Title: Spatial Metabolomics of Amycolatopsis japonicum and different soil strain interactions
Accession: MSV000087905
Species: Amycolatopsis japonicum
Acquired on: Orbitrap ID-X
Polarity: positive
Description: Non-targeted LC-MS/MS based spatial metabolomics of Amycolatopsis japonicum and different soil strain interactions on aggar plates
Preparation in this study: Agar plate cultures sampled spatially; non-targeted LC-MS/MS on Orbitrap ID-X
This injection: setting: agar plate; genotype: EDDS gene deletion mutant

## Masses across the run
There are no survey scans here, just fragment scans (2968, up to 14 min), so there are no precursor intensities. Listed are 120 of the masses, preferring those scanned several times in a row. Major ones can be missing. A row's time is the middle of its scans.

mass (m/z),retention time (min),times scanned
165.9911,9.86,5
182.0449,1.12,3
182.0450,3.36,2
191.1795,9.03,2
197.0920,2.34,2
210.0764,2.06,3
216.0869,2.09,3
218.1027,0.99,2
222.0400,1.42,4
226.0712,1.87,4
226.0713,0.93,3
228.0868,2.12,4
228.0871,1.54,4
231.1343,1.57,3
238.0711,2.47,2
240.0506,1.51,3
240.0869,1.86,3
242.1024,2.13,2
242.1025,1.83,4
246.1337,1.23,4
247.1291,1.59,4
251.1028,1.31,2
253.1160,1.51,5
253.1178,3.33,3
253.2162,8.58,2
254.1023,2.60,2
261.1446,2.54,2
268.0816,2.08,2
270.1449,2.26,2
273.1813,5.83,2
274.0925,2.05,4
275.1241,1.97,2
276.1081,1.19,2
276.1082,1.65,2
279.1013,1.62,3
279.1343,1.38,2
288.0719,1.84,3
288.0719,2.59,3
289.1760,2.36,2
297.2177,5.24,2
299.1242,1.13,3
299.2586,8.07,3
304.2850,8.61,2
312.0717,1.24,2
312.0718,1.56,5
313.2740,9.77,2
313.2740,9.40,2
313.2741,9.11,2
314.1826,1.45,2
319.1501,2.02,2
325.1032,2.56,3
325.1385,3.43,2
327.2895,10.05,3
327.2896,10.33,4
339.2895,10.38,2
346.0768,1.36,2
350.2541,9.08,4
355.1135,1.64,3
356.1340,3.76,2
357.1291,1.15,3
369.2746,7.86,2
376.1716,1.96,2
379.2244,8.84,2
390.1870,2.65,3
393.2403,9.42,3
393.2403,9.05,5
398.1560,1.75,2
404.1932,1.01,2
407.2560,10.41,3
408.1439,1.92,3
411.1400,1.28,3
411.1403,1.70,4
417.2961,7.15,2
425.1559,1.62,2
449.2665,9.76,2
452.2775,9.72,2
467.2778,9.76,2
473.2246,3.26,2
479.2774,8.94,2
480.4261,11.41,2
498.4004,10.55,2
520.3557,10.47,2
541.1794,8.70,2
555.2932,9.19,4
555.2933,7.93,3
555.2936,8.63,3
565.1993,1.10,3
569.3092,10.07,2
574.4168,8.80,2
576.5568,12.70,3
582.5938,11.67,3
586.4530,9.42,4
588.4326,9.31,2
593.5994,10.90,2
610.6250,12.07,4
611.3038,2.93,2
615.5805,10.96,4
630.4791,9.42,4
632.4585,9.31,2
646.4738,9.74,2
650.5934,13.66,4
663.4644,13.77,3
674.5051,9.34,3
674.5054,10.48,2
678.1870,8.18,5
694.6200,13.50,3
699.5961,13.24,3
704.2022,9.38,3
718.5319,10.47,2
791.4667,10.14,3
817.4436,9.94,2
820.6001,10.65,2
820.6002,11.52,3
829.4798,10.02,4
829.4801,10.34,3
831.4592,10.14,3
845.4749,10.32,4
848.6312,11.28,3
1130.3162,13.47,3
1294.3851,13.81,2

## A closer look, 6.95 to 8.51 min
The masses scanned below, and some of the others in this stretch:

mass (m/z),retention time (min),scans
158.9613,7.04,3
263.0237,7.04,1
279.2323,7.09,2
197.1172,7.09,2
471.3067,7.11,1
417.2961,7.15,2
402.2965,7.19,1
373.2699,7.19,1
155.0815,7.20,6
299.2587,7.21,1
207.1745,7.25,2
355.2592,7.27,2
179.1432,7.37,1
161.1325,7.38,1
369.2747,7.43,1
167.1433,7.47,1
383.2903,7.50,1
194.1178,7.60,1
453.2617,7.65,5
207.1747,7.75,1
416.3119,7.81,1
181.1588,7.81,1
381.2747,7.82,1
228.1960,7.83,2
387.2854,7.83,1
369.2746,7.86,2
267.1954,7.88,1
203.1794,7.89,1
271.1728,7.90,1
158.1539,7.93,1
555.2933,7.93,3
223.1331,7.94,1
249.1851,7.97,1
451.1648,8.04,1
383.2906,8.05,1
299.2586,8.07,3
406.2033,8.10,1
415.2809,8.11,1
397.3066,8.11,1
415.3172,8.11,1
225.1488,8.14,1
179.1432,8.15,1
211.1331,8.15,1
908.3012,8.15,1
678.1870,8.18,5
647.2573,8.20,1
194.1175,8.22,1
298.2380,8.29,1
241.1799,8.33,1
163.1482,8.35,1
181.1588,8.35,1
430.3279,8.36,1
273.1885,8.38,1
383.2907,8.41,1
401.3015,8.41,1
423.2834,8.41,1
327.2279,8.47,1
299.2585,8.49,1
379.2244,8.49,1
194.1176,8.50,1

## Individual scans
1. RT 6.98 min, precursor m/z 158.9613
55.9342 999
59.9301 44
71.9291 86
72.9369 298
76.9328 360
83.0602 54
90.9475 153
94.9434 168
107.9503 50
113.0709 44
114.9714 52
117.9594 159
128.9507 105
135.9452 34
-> Likely salt cluster ion.

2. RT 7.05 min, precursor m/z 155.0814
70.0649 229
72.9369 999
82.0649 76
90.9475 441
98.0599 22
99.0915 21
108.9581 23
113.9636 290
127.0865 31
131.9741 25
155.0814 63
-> Tentative composition C7H11N2O2+. Much of the strong signal is not assigned to this ion.

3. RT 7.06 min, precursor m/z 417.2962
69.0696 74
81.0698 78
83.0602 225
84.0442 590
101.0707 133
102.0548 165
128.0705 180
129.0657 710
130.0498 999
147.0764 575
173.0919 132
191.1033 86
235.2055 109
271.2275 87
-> Likely formula C21H40N2O6 ([M+H]+, ion C21H41N2O6+). Class: Carboxylic acids and derivatives.
Peak formulas, by exact mass: 271.2275: C16H31O3+; 235.2055: C16H27O+; 191.1033: C7H15N2O4+; 173.0919: C7H13N2O3+; 147.0764: C5H11N2O3+; 130.0498: C5H8NO3+; 129.0657: C5H9N2O2+; 128.0705: C6H10NO2+; 102.0548: C4H8NO2+; 101.0707: C4H9N2O+; 84.0442: C4H6NO+; 83.0602: C4H7N2+; 81.0698: C6H9+; 69.0696: C5H9+

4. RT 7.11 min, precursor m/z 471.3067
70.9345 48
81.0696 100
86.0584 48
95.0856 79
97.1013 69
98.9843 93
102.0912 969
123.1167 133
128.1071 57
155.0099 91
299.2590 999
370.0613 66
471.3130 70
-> Likely formula C24H42N2O7 ([M+H]+, ion C24H43N2O7+). A better scan would help confirm this.
Peak formulas, by exact mass: 128.1071: C7H14NO+; 123.1167: C9H15+; 102.0912: C5H12NO+; 97.1013: C7H13+; 95.0856: C7H11+; 81.0696: C6H9+

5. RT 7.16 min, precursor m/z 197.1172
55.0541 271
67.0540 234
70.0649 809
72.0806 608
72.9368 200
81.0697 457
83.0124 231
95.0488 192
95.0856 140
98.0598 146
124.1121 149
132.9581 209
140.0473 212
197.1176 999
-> Fragments with one fitting formula: 124.1121 C8H14N+, 95.0856 C7H11+, 95.0488 C6H7O+, 83.0124 C4H3O2+, 81.0697 C6H9+, 72.0806 C4H10N+, 67.0540 C5H7+, 55.0541 C4H7+.

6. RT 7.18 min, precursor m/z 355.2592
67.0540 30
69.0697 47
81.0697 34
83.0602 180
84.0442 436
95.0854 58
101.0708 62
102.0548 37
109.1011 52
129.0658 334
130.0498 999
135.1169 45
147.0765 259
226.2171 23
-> Likely formula C19H34N2O4 ([M+H]+, ion C19H35N2O4+). Class: Carboxylic acids and derivatives.
Peak formulas, by exact mass: 147.0765: C5H11N2O3+; 135.1169: C10H15+; 130.0498: C5H8NO3+; 129.0658: C5H9N2O2+; 109.1011: C8H13+; 101.0708: C4H9N2O+; 95.0854: C7H11+; 84.0442: C4H6NO+; 83.0602: C4H7N2+; 69.0697: C5H9+

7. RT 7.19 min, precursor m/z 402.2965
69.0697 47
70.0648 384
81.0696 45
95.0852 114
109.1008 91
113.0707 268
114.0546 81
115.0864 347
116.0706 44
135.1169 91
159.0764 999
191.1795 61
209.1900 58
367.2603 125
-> Likely formula C20H39N3O5 ([M+H]+, ion C20H40N3O5+). Class: Carboxylic acids and derivatives.
Peak formulas, by exact mass: 209.1900: C14H25O+; 191.1795: C14H23+; 159.0764: C6H11N2O3+; 135.1169: C10H15+; 116.0706: C5H10NO2+; 115.0864: C5H11N2O+; 114.0546: C5H8NO2+; 113.0707: C5H9N2O+; 109.1008: C8H13+; 95.0852: C7H11+; 81.0696: C6H9+; 70.0648: C4H8N+; 69.0697: C5H9+

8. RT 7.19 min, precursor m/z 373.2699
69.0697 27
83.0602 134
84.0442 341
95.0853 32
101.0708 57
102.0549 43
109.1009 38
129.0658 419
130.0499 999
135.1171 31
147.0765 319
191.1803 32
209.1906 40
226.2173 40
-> Likely formula C19H36N2O5 ([M+H]+, ion C19H37N2O5+). Class: Carboxylic acids and derivatives.
Structure candidates for C19H36N2O5 [M+H]+, most likely first: 3-hydroxytetradecanoyl glutamine, CCCCCCCCCCCC(O)CC(=O)NC(CCC(N)=O)C(=O)O (in silico) (12%); something else (88%)
Peak formulas, by exact mass: 209.1906: C14H25O+; 147.0765: C5H11N2O3+; 130.0499: C5H8NO3+; 129.0658: C5H9N2O2+; 102.0549: C4H8NO2+; 101.0708: C4H9N2O+; 84.0442: C4H6NO+; 83.0602: C4H7N2+

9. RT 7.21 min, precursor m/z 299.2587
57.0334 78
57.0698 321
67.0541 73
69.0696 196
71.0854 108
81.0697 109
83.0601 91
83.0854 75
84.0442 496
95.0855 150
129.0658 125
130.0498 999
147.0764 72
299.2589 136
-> Fragments with one fitting formula: 95.0855 C7H11+, 84.0442 C4H6NO+, 83.0854 C6H11+, 83.0601 C4H7N2+, 81.0697 C6H9+, 71.0854 C5H11+, 69.0696 C5H9+, 67.0541 C5H7+, 57.0698 C4H9+, 57.0334 C3H5O+. Often a marker: 84.0442 (glutamate or glutamine fragment); isomers are possible.

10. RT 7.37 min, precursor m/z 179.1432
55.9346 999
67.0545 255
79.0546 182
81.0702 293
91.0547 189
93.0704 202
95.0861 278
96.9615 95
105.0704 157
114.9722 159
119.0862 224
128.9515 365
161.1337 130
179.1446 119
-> Likely formula C12H18O ([M+H]+, ion C12H19O+).
Peak formulas, by exact mass: 179.1446: C12H19O+ precursor; 119.0862: C9H11+ (C3H8O lost); 105.0704: C8H9+ (C4H10O lost); 95.0861: C7H11+ (C5H8O lost); 93.0704: C7H9+ (C5H10O lost); 91.0547: C7H7+ (C5H12O lost); 81.0702: C6H9+ (C6H10O lost); 79.0546: C6H7+; 67.0545: C5H7+

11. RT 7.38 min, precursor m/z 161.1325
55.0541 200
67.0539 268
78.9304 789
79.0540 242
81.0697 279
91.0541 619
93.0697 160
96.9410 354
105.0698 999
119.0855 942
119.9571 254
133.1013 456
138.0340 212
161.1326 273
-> Comes out with scan 10, and together they fit one molecule, C12H18O, as [M+H]+ there and [M+H-H2O]+ here. The ion is then C12H17+.
Structure candidates for C12H18O [M+H-H2O]+, most likely first: CC1(C)C2CC=C(C3(O)CC3)C1C2 (6%); 2-ethenyl-6-ethylidenebicyclo[2.2.2]octan-2-ol, C=CC1(O)CC2CCC1C(=CC)C2 (6%); something else (88%)
Peak formulas, by exact mass: 161.1326: C12H17+ precursor; 133.1013: C10H13+ (C2H4 lost); 119.0855: C9H11+ (C3H6 lost); 105.0698: C8H9+ (C4H8 lost); 93.0697: C7H9+ (C5H8 lost); 91.0541: C7H7+ (C5H10 lost); 81.0697: C6H9+ (C6H8 lost); 79.0540: C6H7+ (C6H10 lost); 67.0539: C5H7+ (C7H10 lost); 55.0541: C4H7+

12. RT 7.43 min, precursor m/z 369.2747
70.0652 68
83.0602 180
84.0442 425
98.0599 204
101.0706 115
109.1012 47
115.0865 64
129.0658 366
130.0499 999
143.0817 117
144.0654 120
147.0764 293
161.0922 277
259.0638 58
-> Likely formula C20H36N2O4 ([M+H]+, ion C20H37N2O4+). Class: Carboxylic acids and derivatives.
Peak formulas, by exact mass: 161.0922: C6H13N2O3+; 147.0764: C5H11N2O3+; 144.0654: C6H10NO3+; 143.0817: C6H11N2O2+; 130.0499: C5H8NO3+; 129.0658: C5H9N2O2+; 115.0865: C5H11N2O+; 109.1012: C8H13+; 101.0706: C4H9N2O+; 98.0599: C5H8NO+; 84.0442: C4H6NO+; 83.0602: C4H7N2+; 70.0652: C4H8N+

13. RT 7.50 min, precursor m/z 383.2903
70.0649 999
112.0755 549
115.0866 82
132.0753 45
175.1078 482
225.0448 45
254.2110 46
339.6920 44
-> Likely formula C21H38N2O4 ([M+H]+, ion C21H39N2O4+). Class: Carboxylic acids and derivatives.
Peak formulas, by exact mass: 254.2110: C15H28NO2+; 175.1078: C7H15N2O3+; 115.0866: C5H11N2O+; 112.0755: C6H10NO+; 70.0649: C4H8N+

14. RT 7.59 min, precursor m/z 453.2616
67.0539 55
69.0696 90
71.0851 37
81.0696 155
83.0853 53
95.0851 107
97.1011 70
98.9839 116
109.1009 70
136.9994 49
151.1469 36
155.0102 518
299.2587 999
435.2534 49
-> Tentative composition C21H42O8P+. Class: Glycerophospholipids.
Peak formulas, by exact mass: 299.2587: C18H35O3+; 155.0102: C3H8O5P+; 136.9994: C3H6O4P+; 109.1009: C8H13+; 98.9839: H4O4P+; 97.1011: C7H13+; 95.0851: C7H11+; 83.0853: C6H11+; 81.0696: C6H9+; 69.0696: C5H9+; 67.0539: C5H7+

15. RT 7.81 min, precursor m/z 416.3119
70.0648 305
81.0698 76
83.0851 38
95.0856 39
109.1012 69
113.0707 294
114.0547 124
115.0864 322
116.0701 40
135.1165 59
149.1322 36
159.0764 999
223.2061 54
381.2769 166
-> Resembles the [M+H]+ spectrum of 3-hydroxyhexadecanoyl citrulline (CCCCCCCCCCCCCC(O)CC(=O)NC(CCCNC(N)=O)C(=O)O, m/z 430.3275); the precursor differs by -CH2. So [M+H]+ of C21H41N3O5. Reads as one CH2 fewer (demethylated form or lower homolog). The link is tentative.
Peak formulas, by exact mass: 223.2061: C15H27O+; 159.0764: C6H11N2O3+; 149.1322: C11H17+; 135.1165: C10H15+; 116.0701: C5H10NO2+; 115.0864: C5H11N2O+; 114.0547: C5H8NO2+; 113.0707: C5H9N2O+; 109.1012: C8H13+; 95.0856: C7H11+; 83.0851: C6H11+; 81.0698: C6H9+; 70.0648: C4H8N+

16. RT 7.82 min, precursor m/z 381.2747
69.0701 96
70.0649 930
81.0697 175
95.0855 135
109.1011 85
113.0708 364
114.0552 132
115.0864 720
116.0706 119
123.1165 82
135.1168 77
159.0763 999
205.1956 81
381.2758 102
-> Tentative composition C21H37N2O4+. Class: Carboxylic acids and derivatives.
Peak formulas, by exact mass: 381.2758: C21H37N2O4+ precursor; 205.1956: C15H25+; 159.0763: C6H11N2O3+; 135.1168: C10H15+; 123.1165: C9H15+; 116.0706: C5H10NO2+; 115.0864: C5H11N2O+; 114.0552: C5H8NO2+; 113.0708: C5H9N2O+; 109.1011: C8H13+; 95.0855: C7H11+; 81.0697: C6H9+; 70.0649: C4H8N+; 69.0701: C5H9+

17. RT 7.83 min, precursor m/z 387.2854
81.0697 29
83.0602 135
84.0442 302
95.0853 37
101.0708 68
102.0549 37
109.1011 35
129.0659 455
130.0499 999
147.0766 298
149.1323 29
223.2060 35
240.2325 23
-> Likely formula C20H38N2O5 ([M+H]+, ion C20H39N2O5+). Class: Carboxylic acids and derivatives.
Peak formulas, by exact mass: 147.0766: C5H11N2O3+; 130.0499: C5H8NO3+; 129.0659: C5H9N2O2+; 101.0708: C4H9N2O+; 84.0442: C4H6NO+; 83.0602: C4H7N2+

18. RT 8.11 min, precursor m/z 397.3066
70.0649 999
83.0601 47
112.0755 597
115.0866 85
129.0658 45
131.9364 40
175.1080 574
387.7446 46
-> Likely formula C22H40N2O4 ([M+H]+, ion C22H41N2O4+). Class: Carboxylic acids and derivatives.
Peak formulas, by exact mass: 175.1080: C7H15N2O3+; 129.0658: C5H9N2O2+; 115.0866: C5H11N2O+; 112.0755: C6H10NO+; 83.0601: C4H7N2+; 70.0649: C4H8N+

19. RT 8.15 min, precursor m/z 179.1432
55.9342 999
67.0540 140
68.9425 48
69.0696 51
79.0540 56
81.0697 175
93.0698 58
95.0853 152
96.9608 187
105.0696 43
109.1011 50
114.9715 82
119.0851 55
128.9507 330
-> Likely formula C12H18O ([M+H]+, ion C12H19O+). Much of the strong signal is not assigned to this ion.

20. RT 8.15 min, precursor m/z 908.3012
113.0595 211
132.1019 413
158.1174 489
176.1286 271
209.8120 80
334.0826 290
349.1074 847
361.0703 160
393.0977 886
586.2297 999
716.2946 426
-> Fragments with one fitting formula: 158.1174 C8H16NO2+, 132.1019 C6H14NO2+, 113.0595 C6H9O2+.

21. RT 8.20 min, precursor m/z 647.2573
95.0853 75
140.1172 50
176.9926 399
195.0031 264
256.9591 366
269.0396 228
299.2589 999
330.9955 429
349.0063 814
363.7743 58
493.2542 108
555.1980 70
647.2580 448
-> Likely formula C24H50O14P2 ([M+Na]+, ion C24H50NaO14P2+).
Structure candidates for C24H50O14P2 [M+Na]+, most likely first: CCC(C)CCCCCCCCCCC(=O)OCC(O)COP(=O)(O)OCC(O)COP(=O)(O)OCC(O)CO (in silico) (14%); CCCCCCCCCCCCCCC(=O)OCC(O)COP(=O)(O)OCC(O)COP(=O)(O)OCC(O)CO (in silico) (4%); something else (82%)
Peak formulas, by exact mass: 647.2580: C24H50NaO14P2+ precursor; 555.1980: C19H41O14P2+ (C5H9Na lost); 349.0063: C6H16NaO11P2+; 330.9955: C6H14NaO10P2+; 299.2589: C18H35O3+; 269.0396: C6H15NaO8P+; 256.9591: C3H8NaO8P2+; 195.0031: C3H9NaO6P+; 176.9926: C3H7NaO5P+; 95.0853: C7H11+

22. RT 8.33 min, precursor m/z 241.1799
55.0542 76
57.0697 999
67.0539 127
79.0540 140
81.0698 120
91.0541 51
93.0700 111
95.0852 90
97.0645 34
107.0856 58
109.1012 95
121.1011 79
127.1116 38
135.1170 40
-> Likely formula C14H24O3 ([M+H]+, ion C14H25O3+).
Peak formulas, by exact mass: 121.1011: C9H13+; 109.1012: C8H13+; 107.0856: C8H11+; 95.0852: C7H11+; 93.0700: C7H9+; 91.0541: C7H7+; 81.0698: C6H9+; 79.0540: C6H7+; 67.0539: C5H7+; 57.0697: C4H9+; 55.0542: C4H7+

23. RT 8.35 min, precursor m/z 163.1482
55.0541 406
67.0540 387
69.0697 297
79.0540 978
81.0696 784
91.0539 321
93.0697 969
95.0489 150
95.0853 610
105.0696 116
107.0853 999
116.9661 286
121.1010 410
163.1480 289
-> The ion is C12H19+.
Peak formulas, by exact mass: 163.1480: C12H19+ precursor; 121.1010: C9H13+ (C3H6 lost); 107.0853: C8H11+ (C4H8 lost); 105.0696: C8H9+ (C4H10 lost); 95.0853: C7H11+ (C5H8 lost); 93.0697: C7H9+ (C5H10 lost); 91.0539: C7H7+ (C5H12 lost); 81.0696: C6H9+ (C6H10 lost); 79.0540: C6H7+ (C6H12 lost); 69.0697: C5H9+ (C7H10 lost); 67.0540: C5H7+ (C7H12 lost); 55.0541: C4H7+

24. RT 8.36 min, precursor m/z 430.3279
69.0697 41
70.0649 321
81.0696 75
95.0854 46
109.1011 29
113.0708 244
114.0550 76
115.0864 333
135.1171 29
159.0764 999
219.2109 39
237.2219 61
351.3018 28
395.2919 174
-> Tentative composition C22H44N3O5+. Class: Carboxylic acids and derivatives.
Peak formulas, by exact mass: 237.2219: C16H29O+; 159.0764: C6H11N2O3+; 115.0864: C5H11N2O+; 114.0550: C5H8NO2+; 113.0708: C5H9N2O+; 95.0854: C7H11+; 81.0696: C6H9+; 70.0649: C4H8N+; 69.0697: C5H9+

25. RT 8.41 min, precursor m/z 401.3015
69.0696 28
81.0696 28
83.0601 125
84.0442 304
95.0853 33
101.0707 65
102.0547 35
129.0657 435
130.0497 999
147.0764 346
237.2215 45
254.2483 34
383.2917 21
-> Likely formula C21H40N2O5 ([M+H]+, ion C21H41N2O5+). Class: Carboxylic acids and derivatives.
Structure candidates for C21H40N2O5 [M+H]+, most likely first: CCCCCCCCC(O)CCCCCCC(=O)NC(CCC(N)=O)C(=O)O (in silico) (9%); 3-hydroxyhexadecanoyl glutamine, CCCCCCCCCCCCCC(O)CC(=O)NC(CCC(N)=O)C(=O)O (in silico) (7%); NC(=O)CCC(NC(=O)CCCCCCCCCCCCCCCO)C(=O)O (in silico) (5%); something else (79%)
Peak formulas, by exact mass: 237.2215: C16H29O+; 147.0764: C5H11N2O3+; 130.0497: C5H8NO3+; 129.0657: C5H9N2O2+; 101.0707: C4H9N2O+; 84.0442: C4H6NO+; 83.0601: C4H7N2+

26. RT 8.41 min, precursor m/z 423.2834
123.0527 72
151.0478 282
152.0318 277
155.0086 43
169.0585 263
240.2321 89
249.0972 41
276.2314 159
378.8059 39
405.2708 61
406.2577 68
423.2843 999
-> Appears at about the same time as scan 25, and together they fit one molecule, C21H40N2O5, as [M+H]+ there and [M+Na]+ here. That would make the ion C21H40N2NaO5+.
Structure candidates for C21H40N2O5 [M+Na]+, most likely first: 3-hydroxyhexadecanoyl glutamine, CCCCCCCCCCCCCC(O)CC(=O)NC(CCC(N)=O)C(=O)O (in silico) (14%); CCCCCCCCC(O)CCCCCCC(=O)NC(CCC(N)=O)C(=O)O (in silico) (5%); NC(=O)CCC(NC(=O)CCCCCCCCCCCCCCCO)C(=O)O (in silico) (4%); something else (77%)
Peak formulas, by exact mass: 423.2843: C21H40N2NaO5+ precursor; 405.2708: C21H38N2NaO4+ (H2O lost); 276.2314: C18H30NO+; 240.2321: C15H30NO+; 169.0585: C5H10N2NaO3+; 152.0318: C5H7NNaO3+; 151.0478: C5H8N2NaO2+; 123.0527: C4H8N2NaO+

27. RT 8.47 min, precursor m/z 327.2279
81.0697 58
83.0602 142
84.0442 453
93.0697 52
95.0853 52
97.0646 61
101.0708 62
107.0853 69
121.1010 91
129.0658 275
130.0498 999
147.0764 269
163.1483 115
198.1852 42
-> The ion is C17H31N2O4+. Class: Carboxylic acids and derivatives.
Peak formulas, by exact mass: 198.1852: C12H24NO+; 163.1483: C12H19+; 147.0764: C5H11N2O3+; 130.0498: C5H8NO3+; 129.0658: C5H9N2O2+; 121.1010: C9H13+; 107.0853: C8H11+; 101.0708: C4H9N2O+; 97.0646: C6H9O+; 95.0853: C7H11+; 93.0697: C7H9+; 84.0442: C4H6NO+; 83.0602: C4H7N2+; 81.0697: C6H9+

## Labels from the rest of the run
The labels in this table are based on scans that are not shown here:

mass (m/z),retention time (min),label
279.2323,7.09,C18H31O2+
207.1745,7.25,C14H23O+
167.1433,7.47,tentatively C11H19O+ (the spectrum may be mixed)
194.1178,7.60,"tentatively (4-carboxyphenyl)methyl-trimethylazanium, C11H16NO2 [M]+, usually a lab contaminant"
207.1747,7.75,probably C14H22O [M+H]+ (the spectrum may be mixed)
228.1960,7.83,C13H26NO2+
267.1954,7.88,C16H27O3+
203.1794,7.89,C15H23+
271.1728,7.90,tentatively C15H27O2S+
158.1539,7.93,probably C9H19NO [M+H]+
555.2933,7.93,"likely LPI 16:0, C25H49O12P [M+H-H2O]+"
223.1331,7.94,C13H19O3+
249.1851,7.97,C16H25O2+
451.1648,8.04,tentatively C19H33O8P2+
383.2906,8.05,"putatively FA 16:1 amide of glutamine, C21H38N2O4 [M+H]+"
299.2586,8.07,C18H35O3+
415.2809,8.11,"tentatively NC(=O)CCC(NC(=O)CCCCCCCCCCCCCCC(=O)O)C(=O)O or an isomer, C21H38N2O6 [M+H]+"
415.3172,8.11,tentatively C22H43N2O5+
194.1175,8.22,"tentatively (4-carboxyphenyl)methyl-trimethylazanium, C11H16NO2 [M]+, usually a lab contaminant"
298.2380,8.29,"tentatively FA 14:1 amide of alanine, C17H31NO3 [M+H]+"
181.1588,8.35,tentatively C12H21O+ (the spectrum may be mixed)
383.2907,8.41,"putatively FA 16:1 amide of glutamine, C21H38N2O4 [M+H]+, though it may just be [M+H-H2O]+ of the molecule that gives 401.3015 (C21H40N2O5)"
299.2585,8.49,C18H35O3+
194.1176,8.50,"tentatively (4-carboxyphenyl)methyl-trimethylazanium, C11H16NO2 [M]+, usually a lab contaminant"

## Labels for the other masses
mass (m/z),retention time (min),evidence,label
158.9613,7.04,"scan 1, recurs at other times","probably a salt cluster ion (perhaps background, or a peak's tail)"
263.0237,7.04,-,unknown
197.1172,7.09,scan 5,unknown
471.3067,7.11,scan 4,probably C24H42N2O7 [M+H]+
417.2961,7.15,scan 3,probably C21H40N2O6 [M+H]+
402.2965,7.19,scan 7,probably C20H39N3O5 [M+H]+
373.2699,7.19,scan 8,probably C19H36N2O5 [M+H]+
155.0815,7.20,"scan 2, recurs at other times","tentatively C7H11N2O2+ (the spectrum may be mixed) (perhaps background, or a peak's tail)"
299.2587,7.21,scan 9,unknown
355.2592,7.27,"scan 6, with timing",probably [M+H-H2O]+ of the molecule that gives 373.2699 (C19H36N2O5)
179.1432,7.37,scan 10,probably C12H18O [M+H]+
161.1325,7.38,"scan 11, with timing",probably [M+H-H2O]+ of the molecule that gives 179.1432 (C12H18O)
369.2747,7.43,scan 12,probably C20H36N2O4 [M+H]+
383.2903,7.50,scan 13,probably C21H38N2O4 [M+H]+
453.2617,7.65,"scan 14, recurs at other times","tentatively C21H42O8P+ (perhaps background, or a peak's tail)"
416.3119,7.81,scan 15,probably C21H41N3O5 [M+H]+
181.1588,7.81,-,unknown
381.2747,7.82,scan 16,tentatively C21H37N2O4+
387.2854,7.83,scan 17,probably C20H38N2O5 [M+H]+
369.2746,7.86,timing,probably [M+H-H2O]+ of the molecule that gives 387.2854 (C20H38N2O5)
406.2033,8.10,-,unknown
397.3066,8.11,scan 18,probably C22H40N2O4 [M+H]+
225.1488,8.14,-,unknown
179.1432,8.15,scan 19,probably C12H18O [M+H]+ (the spectrum may be mixed)
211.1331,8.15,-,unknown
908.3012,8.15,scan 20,unknown
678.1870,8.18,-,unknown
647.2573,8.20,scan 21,probably C24H50O14P2 [M+Na]+
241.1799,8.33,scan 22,probably C14H24O3 [M+H]+
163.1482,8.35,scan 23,C12H19+
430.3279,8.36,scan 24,tentatively C22H44N3O5+
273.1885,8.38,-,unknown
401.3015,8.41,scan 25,probably C21H40N2O5 [M+H]+
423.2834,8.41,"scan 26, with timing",probably [M+Na]+ of the molecule that gives 401.3015 (C21H40N2O5)
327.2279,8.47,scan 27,C17H31N2O4+
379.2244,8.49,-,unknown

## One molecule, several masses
- At 7.19 min, 2 masses probably come from one molecule, C19H36N2O5: 373.2699 [M+H]+ and 355.2592 [M+H-H2O]+.
- At 7.37 min, 2 masses probably come from one molecule, C12H18O: 179.1432 [M+H]+ and 161.1325 [M+H-H2O]+.
- At 7.83 min, 2 masses probably come from one molecule, C20H38N2O5: 387.2854 [M+H]+ and 369.2746 [M+H-H2O]+.
- At 8.41 min, 2 masses probably come from one molecule, C21H40N2O5: 401.3015 [M+H]+ and 423.2834 [M+Na]+.